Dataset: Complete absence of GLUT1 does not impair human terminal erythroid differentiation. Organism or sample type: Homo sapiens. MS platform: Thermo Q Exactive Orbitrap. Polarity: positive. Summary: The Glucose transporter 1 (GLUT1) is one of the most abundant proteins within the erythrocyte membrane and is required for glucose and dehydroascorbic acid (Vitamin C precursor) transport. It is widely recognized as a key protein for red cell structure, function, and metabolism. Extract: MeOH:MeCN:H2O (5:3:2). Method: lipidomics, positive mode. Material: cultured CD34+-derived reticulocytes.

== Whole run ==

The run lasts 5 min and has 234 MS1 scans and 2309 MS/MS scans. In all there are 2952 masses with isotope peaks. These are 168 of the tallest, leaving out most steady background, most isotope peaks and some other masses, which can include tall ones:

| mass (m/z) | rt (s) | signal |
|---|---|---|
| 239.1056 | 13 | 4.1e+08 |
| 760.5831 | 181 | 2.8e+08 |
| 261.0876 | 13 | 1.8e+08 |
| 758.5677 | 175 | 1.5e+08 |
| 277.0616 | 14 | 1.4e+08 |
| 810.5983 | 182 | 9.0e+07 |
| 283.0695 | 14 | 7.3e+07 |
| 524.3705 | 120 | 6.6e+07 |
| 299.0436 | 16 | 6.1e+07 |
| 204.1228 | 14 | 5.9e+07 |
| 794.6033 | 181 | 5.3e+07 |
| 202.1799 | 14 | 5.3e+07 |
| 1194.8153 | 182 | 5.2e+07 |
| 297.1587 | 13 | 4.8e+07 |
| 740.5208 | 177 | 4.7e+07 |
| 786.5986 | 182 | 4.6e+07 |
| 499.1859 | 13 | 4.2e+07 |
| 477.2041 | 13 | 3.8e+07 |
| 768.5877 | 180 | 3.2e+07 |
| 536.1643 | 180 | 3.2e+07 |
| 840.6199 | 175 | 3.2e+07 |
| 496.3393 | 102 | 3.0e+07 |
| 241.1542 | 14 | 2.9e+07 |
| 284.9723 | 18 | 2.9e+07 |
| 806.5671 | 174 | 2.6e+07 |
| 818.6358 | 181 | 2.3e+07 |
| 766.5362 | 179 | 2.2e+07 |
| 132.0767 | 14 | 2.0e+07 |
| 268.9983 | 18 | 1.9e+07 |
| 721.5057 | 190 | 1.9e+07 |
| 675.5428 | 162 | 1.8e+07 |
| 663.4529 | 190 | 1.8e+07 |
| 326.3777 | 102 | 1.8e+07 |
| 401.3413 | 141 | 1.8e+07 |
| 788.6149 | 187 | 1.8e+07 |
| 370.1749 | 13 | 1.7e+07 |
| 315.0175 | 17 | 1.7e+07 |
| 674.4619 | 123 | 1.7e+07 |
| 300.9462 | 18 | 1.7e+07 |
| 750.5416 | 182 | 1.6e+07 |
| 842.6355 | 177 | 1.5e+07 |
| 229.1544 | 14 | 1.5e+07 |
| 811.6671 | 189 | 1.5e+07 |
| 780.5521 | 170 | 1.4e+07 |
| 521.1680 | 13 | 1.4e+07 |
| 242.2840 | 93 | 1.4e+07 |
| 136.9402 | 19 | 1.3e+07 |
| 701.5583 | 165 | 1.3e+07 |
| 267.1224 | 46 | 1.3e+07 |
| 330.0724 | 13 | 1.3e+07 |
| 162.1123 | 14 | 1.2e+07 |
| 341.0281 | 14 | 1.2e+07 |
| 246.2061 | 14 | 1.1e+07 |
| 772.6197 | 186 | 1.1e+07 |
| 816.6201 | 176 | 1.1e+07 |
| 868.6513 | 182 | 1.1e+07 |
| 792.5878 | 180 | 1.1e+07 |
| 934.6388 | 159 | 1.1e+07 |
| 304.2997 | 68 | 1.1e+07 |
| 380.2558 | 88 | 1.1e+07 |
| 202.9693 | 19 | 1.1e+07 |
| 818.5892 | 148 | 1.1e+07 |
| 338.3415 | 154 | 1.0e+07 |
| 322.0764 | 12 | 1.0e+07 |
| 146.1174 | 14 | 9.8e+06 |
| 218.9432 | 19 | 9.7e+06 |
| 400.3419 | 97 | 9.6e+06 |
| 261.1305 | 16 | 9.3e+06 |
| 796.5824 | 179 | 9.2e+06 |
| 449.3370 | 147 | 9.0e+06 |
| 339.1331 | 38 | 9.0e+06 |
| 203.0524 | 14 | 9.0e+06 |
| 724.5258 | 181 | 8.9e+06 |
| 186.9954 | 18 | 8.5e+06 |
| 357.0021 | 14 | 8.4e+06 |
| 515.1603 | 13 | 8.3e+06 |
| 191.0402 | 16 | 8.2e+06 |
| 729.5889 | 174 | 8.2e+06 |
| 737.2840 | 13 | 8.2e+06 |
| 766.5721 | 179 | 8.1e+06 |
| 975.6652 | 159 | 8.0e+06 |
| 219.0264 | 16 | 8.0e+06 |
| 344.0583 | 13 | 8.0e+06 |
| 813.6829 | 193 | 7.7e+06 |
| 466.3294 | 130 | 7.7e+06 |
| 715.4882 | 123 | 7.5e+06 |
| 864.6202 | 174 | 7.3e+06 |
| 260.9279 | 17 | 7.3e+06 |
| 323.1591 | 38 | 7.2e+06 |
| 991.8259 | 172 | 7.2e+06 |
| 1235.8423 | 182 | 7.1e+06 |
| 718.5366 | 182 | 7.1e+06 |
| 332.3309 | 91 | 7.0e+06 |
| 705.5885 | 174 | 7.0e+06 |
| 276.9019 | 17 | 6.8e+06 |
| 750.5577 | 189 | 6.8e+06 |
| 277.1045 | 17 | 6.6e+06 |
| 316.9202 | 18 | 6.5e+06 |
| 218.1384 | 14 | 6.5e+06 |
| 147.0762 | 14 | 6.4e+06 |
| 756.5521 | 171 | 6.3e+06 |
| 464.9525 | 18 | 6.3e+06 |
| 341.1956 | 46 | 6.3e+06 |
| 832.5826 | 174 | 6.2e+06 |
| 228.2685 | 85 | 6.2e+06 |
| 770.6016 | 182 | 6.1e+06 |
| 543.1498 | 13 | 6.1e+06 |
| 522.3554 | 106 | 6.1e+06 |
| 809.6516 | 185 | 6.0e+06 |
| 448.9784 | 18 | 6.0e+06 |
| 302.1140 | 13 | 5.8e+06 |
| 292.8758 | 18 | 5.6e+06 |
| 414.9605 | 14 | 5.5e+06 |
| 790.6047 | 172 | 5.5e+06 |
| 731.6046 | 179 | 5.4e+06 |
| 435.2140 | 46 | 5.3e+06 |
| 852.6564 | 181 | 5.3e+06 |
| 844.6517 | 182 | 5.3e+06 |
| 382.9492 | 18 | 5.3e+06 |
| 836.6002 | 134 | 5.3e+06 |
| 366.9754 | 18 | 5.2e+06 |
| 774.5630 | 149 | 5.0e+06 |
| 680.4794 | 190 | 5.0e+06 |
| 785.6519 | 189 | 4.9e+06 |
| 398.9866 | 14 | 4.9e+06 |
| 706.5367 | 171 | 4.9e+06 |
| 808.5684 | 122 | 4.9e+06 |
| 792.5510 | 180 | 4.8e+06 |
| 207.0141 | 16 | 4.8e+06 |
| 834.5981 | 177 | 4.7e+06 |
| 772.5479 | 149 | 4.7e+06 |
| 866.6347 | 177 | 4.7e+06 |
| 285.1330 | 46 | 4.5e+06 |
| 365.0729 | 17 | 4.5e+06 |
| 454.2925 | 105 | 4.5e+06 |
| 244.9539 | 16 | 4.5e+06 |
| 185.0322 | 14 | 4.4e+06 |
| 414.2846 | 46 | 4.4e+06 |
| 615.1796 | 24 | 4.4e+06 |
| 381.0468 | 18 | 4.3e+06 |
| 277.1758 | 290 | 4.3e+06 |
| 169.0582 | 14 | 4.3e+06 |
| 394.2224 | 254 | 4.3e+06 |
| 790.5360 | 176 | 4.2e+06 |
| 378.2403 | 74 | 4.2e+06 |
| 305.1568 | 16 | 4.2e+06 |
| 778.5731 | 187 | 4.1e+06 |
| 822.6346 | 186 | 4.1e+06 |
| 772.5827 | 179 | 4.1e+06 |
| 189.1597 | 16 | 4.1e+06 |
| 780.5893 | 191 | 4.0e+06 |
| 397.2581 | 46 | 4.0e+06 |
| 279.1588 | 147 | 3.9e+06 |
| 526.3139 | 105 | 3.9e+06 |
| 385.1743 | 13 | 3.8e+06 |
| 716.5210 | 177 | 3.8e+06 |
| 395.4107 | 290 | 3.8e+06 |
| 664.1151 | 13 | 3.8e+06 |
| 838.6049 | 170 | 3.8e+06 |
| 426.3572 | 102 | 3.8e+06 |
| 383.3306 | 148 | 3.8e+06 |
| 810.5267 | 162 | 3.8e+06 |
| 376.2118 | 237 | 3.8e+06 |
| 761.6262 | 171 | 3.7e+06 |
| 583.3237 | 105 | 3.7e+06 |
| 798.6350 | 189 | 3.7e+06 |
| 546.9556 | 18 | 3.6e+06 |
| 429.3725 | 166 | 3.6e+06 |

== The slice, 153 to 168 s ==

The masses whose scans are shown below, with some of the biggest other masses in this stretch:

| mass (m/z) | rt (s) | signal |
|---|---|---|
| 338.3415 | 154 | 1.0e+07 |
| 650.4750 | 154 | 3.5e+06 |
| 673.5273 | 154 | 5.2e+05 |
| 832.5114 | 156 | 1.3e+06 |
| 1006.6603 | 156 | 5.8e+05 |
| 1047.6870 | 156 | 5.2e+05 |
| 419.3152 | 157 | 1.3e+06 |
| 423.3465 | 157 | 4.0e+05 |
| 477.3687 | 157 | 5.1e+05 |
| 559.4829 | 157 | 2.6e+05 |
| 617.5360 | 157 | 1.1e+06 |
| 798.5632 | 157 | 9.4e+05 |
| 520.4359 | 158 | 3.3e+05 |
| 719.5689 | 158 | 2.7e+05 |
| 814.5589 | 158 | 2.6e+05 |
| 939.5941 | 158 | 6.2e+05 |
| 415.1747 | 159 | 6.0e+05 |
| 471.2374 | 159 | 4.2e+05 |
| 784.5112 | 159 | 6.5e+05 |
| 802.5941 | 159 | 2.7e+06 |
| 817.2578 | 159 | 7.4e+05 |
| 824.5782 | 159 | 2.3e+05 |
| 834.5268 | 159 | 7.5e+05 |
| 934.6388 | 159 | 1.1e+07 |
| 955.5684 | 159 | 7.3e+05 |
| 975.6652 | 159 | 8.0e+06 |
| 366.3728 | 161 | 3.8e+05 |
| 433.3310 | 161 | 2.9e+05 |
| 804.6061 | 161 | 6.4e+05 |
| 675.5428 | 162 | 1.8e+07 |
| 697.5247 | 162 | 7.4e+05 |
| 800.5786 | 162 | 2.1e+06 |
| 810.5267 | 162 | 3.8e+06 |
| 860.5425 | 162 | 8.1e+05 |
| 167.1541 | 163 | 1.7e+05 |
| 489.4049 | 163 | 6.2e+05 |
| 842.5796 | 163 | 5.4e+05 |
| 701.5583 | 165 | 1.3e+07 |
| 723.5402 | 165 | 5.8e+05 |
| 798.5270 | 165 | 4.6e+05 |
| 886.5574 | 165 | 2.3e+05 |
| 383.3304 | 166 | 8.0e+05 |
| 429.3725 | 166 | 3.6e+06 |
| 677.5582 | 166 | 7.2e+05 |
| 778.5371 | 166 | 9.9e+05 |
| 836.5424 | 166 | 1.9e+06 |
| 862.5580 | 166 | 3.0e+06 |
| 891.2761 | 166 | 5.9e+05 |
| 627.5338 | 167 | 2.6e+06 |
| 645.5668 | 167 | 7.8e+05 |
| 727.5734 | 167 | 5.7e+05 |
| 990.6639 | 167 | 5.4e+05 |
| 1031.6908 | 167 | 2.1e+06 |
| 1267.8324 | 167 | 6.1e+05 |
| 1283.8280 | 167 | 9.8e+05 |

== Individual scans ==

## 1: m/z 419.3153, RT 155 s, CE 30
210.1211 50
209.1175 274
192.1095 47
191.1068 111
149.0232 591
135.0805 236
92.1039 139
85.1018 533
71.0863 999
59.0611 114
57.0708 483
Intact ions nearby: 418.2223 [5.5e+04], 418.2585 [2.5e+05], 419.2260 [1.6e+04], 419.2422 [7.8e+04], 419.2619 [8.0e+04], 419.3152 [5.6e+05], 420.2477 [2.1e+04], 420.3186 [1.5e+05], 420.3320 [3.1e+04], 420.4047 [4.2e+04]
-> C26H43O4+; most likely C26H42O4 as [M+H]+. No structure assigned. Estimated probability 0.95.
Fragment ions:
  57.0708 = C4H9+
  71.0863 = C5H11+
  85.1018 = C6H13+
  135.0805 = C9H11O+
  149.0232 = C8H5O3+
  191.1068 = C12H15O2+
  209.1175 = C12H17O3+

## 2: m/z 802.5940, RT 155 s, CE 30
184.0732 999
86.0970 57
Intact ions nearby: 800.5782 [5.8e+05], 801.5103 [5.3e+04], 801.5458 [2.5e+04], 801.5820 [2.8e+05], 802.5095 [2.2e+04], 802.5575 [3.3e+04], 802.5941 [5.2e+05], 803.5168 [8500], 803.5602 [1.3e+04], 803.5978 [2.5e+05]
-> Lipid PC 36:2;O (C44H84NO9P, [M+H]+); chains and positions are not fixed. Estimated probability 0.93.
Fragment ions:
  86.0970 = C5H12N+
  184.0732 = C5H15NO4P+

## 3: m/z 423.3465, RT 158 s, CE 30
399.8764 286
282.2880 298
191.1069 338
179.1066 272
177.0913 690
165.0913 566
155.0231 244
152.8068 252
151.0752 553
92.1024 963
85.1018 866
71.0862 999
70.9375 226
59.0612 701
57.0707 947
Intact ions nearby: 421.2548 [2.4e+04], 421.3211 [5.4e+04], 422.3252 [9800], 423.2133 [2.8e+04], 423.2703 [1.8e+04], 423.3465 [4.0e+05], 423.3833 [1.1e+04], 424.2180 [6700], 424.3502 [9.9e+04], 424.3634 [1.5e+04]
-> By mass alone: 85.1018 C6H13+, 71.0862 C5H11+. No confident formula. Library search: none.

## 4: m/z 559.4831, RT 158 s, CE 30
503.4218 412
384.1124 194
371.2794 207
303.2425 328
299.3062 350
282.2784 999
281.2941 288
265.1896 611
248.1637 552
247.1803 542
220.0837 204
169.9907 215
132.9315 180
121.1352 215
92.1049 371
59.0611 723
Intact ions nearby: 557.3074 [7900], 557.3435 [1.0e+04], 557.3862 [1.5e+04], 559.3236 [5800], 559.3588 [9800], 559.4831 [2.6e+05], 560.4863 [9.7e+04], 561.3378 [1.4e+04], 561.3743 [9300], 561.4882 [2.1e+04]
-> Mass differences fit C4H8 to 503.4218. By mass alone: 59.0611 C2H7N2+. No confident formula. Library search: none.

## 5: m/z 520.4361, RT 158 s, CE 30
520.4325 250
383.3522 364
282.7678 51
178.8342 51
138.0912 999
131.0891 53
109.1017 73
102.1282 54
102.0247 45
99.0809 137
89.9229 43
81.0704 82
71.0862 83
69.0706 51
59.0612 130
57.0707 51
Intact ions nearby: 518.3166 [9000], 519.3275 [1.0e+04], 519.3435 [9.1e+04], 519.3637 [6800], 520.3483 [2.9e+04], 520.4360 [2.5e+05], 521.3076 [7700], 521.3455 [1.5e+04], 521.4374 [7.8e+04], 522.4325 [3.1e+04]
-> By mass alone: 109.1017 C8H13+, 102.1282 C6H16N+, 99.0809 C6H11O+, 81.0704 C6H9+, 71.0862 C5H11+, 69.0706 C5H9+. No confident formula. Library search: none.

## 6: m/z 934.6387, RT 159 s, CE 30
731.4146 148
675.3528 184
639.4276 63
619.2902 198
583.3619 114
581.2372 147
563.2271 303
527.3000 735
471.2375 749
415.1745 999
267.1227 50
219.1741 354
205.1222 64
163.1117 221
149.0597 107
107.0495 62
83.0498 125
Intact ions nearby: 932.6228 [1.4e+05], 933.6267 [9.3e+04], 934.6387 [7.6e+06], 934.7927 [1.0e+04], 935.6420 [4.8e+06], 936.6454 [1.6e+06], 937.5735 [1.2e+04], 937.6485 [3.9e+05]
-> Tentative composition C56H88NO10+.

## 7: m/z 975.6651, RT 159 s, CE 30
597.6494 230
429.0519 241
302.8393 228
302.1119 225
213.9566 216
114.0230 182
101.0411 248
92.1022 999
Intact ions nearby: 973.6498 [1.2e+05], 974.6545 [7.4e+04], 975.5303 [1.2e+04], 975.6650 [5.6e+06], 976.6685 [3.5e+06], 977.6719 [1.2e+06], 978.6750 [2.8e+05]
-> Tentative composition C58H91N2O10+. Another ion of the same compound would help confirm this. Some main peaks are unassigned, so the spectrum may be mixed.

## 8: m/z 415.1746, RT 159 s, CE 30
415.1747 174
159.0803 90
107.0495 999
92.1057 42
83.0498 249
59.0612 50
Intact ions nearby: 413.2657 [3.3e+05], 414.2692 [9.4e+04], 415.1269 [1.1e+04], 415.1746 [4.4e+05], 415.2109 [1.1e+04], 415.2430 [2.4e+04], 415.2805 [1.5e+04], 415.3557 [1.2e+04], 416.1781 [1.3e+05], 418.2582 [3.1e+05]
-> By mass alone: 107.0495 C7H7O+, 83.0498 C5H7O+. No confident formula. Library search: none.

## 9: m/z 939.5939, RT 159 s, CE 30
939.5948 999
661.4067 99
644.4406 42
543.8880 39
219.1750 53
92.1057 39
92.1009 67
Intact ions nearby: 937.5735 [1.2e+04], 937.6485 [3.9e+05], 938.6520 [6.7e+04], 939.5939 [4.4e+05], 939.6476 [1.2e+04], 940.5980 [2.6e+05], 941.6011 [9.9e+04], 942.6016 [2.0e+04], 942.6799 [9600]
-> Appears at about the same time as scan 6, and the two masses fit one molecule, C56H84O10, as [M+NH4]+ there and [M+Na]+ here. So this ion is probably C56H84NaO10+.

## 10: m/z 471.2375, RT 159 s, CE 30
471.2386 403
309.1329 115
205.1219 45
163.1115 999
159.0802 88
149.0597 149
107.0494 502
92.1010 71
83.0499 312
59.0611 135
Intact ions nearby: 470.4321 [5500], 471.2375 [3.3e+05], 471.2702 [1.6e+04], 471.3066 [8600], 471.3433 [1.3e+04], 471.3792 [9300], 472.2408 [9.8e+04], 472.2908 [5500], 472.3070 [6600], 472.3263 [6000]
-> C27H35O7+; most likely C27H34O7 as [M+H]+. No structure assigned. This scan alone may not settle the call. Estimated probability 0.71.
Fragment ions:
  83.0499 = C5H7O+
  107.0494 = C7H7O+
  149.0597 = C9H9O2+
  159.0802 = C11H11O+
  163.1115 = C11H15O+
  471.2386 = precursor
Chance of each structure for C27H34O7 [M+H]+:
  CC(C)(C)c1cc(CCC(=O)OCC2(COC(=O)CCc3ccc(O)cc3)COC2)ccc1O (in silico), p=0.16
  not listed, p=0.84

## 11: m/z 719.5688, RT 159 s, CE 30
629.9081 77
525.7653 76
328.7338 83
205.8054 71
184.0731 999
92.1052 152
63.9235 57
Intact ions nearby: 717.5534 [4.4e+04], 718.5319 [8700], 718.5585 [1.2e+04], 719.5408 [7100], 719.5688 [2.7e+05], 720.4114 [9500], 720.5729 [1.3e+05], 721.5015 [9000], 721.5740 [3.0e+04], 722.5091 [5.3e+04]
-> C39H80N2O7P+; most likely C39H79N2O7P as [M+H]+. No structure assigned. Estimated probability 0.77.
Fragment ions:
  184.0731 = C5H15NO4P+

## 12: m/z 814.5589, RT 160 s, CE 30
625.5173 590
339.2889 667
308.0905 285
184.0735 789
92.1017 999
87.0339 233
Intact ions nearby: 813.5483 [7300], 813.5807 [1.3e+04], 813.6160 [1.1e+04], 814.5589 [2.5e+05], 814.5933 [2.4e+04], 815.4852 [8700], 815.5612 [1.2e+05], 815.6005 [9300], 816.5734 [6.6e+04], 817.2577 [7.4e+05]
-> Tentative composition C44H81NO10P+.

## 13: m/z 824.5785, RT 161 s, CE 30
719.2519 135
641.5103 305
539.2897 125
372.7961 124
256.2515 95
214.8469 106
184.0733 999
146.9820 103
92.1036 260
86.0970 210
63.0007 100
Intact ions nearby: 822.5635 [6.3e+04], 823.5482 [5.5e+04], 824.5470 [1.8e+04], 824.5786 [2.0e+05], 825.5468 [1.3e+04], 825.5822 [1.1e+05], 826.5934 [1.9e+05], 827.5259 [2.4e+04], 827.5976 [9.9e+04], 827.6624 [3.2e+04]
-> Comes out with scan 2, and the two masses fit one molecule, C44H84NO9P, as [M+H]+ there and [M+Na]+ here. So this ion is probably C44H84NNaO9P+.
Fragment ions:
  86.0970 = C5H12N+
  146.9820 = C2H5NaO4P+

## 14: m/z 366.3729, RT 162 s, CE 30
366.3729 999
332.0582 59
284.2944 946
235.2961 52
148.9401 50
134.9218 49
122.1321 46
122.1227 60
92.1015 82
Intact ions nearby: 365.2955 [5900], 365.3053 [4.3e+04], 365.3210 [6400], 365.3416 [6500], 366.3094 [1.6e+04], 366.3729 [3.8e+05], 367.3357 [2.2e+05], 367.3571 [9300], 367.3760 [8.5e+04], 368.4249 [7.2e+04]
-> Tentative composition C24H48NO+.

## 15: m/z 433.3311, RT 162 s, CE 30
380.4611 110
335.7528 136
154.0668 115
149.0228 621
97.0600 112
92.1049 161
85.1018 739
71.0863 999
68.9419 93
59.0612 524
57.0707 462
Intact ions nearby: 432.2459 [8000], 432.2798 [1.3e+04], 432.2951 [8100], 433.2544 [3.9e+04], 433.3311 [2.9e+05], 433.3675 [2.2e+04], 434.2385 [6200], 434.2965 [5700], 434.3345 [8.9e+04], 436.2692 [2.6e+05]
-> C27H45O4+; most likely C27H44O4 as [M+H]+. No structure assigned. Estimated probability 0.85. Likely class: Benzene and substituted derivatives. This scan alone may not settle the call.
Fragment ions:
  57.0707 = C4H9+
  71.0863 = C5H11+
  85.1018 = C6H13+
  149.0228 = C8H5O3+
Chance of each structure for C27H44O4 [M+H]+:
  CC(C)CCCCCCCOC(=O)c1ccccc1C(=O)OCCCCCCC(C)C, p=0.12
  2-O-decyl 1-O-nonyl benzene-1,2-dicarboxylate, CCCCCCCCCCOC(=O)c1ccccc1C(=O)OCCCCCCCCC, p=0.08
  not listed, p=0.80

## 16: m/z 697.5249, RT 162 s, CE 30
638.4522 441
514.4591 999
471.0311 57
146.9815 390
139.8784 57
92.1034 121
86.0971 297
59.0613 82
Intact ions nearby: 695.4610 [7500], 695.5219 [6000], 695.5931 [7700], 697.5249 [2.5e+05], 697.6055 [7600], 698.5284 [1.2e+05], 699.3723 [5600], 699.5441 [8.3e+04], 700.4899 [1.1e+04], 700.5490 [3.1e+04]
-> Ion formula C37H75N2NaO6P+; adduct and structure open. Estimated probability 0.99.
Fragment ions:
  59.0613 = C2H7N2+
  86.0971 = C5H12N+
  638.4522 = C34H66NNaO6P+ loss of C3H9N

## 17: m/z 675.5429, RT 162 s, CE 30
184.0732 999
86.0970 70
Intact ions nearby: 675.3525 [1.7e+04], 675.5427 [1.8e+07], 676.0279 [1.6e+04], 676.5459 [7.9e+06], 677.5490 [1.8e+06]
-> Level 3: SM 32:1;O2 | C37H75N2O6P | [M+H]+. Only the total of carbons and double bonds is known.
Fragment ions:
  86.0970 = C5H12N+
  184.0732 = C5H15NO4P+

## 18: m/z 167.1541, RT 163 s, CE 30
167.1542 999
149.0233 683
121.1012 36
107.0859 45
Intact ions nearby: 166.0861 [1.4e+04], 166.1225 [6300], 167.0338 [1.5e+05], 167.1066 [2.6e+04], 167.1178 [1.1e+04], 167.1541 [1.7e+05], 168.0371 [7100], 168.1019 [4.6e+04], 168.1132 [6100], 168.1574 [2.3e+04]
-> Tentative composition C10H19N2+. This spectrum alone may not be enough to confirm it. The spectrum may be mixed.

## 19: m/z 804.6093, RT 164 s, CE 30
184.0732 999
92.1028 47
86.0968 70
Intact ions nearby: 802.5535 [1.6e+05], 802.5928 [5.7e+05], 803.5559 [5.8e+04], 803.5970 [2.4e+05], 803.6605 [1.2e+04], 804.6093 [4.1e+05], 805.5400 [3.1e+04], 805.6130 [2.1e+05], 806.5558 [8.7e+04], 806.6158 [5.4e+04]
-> C44H87NO9P+; most likely C44H86NO9P as [M+H]+. No structure assigned. Estimated probability 0.72.
Fragment ions:
  86.0968 = C5H12N+
  184.0732 = C5H15NO4P+

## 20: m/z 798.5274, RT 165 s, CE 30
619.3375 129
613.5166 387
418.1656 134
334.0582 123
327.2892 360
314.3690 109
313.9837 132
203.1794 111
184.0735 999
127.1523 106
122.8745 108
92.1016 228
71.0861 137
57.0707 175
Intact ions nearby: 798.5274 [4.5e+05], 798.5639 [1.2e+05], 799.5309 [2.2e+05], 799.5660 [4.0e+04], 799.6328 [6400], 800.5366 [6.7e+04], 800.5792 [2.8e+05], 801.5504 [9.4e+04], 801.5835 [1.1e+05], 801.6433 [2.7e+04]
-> C43H77NO10P+; most likely C43H76NO10P as [M+H]+. No structure assigned.

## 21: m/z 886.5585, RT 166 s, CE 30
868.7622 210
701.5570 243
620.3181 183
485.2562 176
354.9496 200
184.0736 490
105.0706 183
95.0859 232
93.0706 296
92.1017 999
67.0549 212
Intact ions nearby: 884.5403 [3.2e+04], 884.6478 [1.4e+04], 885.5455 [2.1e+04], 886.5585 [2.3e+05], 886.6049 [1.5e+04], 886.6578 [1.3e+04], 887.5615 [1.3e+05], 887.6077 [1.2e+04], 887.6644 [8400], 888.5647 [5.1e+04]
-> Tentative composition C50H81NO10P+.

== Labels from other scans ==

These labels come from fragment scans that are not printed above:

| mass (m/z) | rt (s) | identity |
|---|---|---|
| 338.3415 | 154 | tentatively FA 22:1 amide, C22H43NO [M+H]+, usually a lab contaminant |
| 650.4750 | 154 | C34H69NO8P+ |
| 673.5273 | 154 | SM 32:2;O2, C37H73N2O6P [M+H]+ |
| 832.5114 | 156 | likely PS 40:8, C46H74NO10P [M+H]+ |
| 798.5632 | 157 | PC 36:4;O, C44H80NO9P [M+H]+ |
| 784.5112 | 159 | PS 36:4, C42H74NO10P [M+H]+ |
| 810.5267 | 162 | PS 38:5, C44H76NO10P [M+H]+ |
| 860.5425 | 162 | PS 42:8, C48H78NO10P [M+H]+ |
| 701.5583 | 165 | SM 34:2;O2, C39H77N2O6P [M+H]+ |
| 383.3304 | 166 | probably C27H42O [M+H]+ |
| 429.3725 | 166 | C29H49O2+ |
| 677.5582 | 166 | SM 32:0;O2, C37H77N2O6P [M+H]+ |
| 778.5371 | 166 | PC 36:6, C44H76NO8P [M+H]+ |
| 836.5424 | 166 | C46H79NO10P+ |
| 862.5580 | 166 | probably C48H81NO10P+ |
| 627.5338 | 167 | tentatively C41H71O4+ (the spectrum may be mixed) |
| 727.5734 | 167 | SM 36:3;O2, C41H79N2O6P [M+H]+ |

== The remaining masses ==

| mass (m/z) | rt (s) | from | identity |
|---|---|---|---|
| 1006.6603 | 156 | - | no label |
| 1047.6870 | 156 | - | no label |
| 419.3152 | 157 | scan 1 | probably C26H42O4 [M+H]+ |
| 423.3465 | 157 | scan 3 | no label |
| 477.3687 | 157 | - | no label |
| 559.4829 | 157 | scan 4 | no label |
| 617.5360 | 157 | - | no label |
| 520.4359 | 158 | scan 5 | no label |
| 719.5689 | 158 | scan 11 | probably C39H79N2O7P [M+H]+ |
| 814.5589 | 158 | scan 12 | tentatively C44H81NO10P+ |
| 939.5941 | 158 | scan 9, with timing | probably [M+Na]+ of the molecule that gives 934.6388 (tentatively C56H84O10) |
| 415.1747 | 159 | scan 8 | no label |
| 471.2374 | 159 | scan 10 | probably C27H34O7 [M+H]+ |
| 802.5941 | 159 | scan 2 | PC 36:2;O, C44H84NO9P [M+H]+ |
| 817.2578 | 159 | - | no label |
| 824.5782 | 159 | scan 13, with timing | probably [M+Na]+ of the molecule that gives 802.5941 (PC 36:2;O) |
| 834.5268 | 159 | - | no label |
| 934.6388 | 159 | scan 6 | tentatively C56H88NO10+, which with 939.5941 and 955.5684 fits [M+NH4]+ of C56H84O10 |
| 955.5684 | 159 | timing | probably [M+K]+ of the molecule that gives 934.6388 (tentatively C56H84O10) |
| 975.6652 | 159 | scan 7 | tentatively C58H91N2O10+ (the spectrum may be mixed) |
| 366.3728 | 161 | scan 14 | tentatively C24H48NO+ |
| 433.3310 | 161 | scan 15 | probably C27H44O4 [M+H]+ |
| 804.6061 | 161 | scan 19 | probably C44H86NO9P [M+H]+ |
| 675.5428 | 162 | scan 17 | SM 32:1;O2, C37H75N2O6P [M+H]+ |
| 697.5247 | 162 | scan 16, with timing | probably [M+Na]+ of the molecule that gives 675.5428 (SM 32:1;O2) |
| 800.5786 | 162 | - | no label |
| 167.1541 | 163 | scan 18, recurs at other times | tentatively C10H19N2+ (the spectrum may be mixed) (perhaps background, or a peak's tail) |
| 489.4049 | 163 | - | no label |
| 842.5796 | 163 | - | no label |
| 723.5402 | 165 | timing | probably [M+Na]+ of the molecule that gives 701.5583 (SM 34:2;O2) |
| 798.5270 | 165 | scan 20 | probably C43H76NO10P [M+H]+ |
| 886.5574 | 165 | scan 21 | tentatively C50H81NO10P+ |
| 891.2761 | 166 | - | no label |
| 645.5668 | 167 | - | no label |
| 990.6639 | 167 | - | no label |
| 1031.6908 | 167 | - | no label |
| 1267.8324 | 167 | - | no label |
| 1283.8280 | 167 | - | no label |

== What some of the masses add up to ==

- At 159 s, 2 masses probably come from one molecule, PC 36:2;O (C44H84NO9P): 802.5941 [M+H]+ and 824.5782 [M+Na]+.
- At 159 s, 3 masses probably come from one molecule, C56H84O10: 934.6388 [M+NH4]+, 939.5941 [M+Na]+ and 955.5684 [M+K]+.
- At 162 s, 2 masses probably come from one molecule, SM 32:1;O2 (C37H75N2O6P): 675.5428 [M+H]+ and 697.5247 [M+Na]+.
- At 165 s, 2 masses probably come from one molecule, SM 34:2;O2 (C39H77N2O6P): 701.5583 [M+H]+ and 723.5402 [M+Na]+.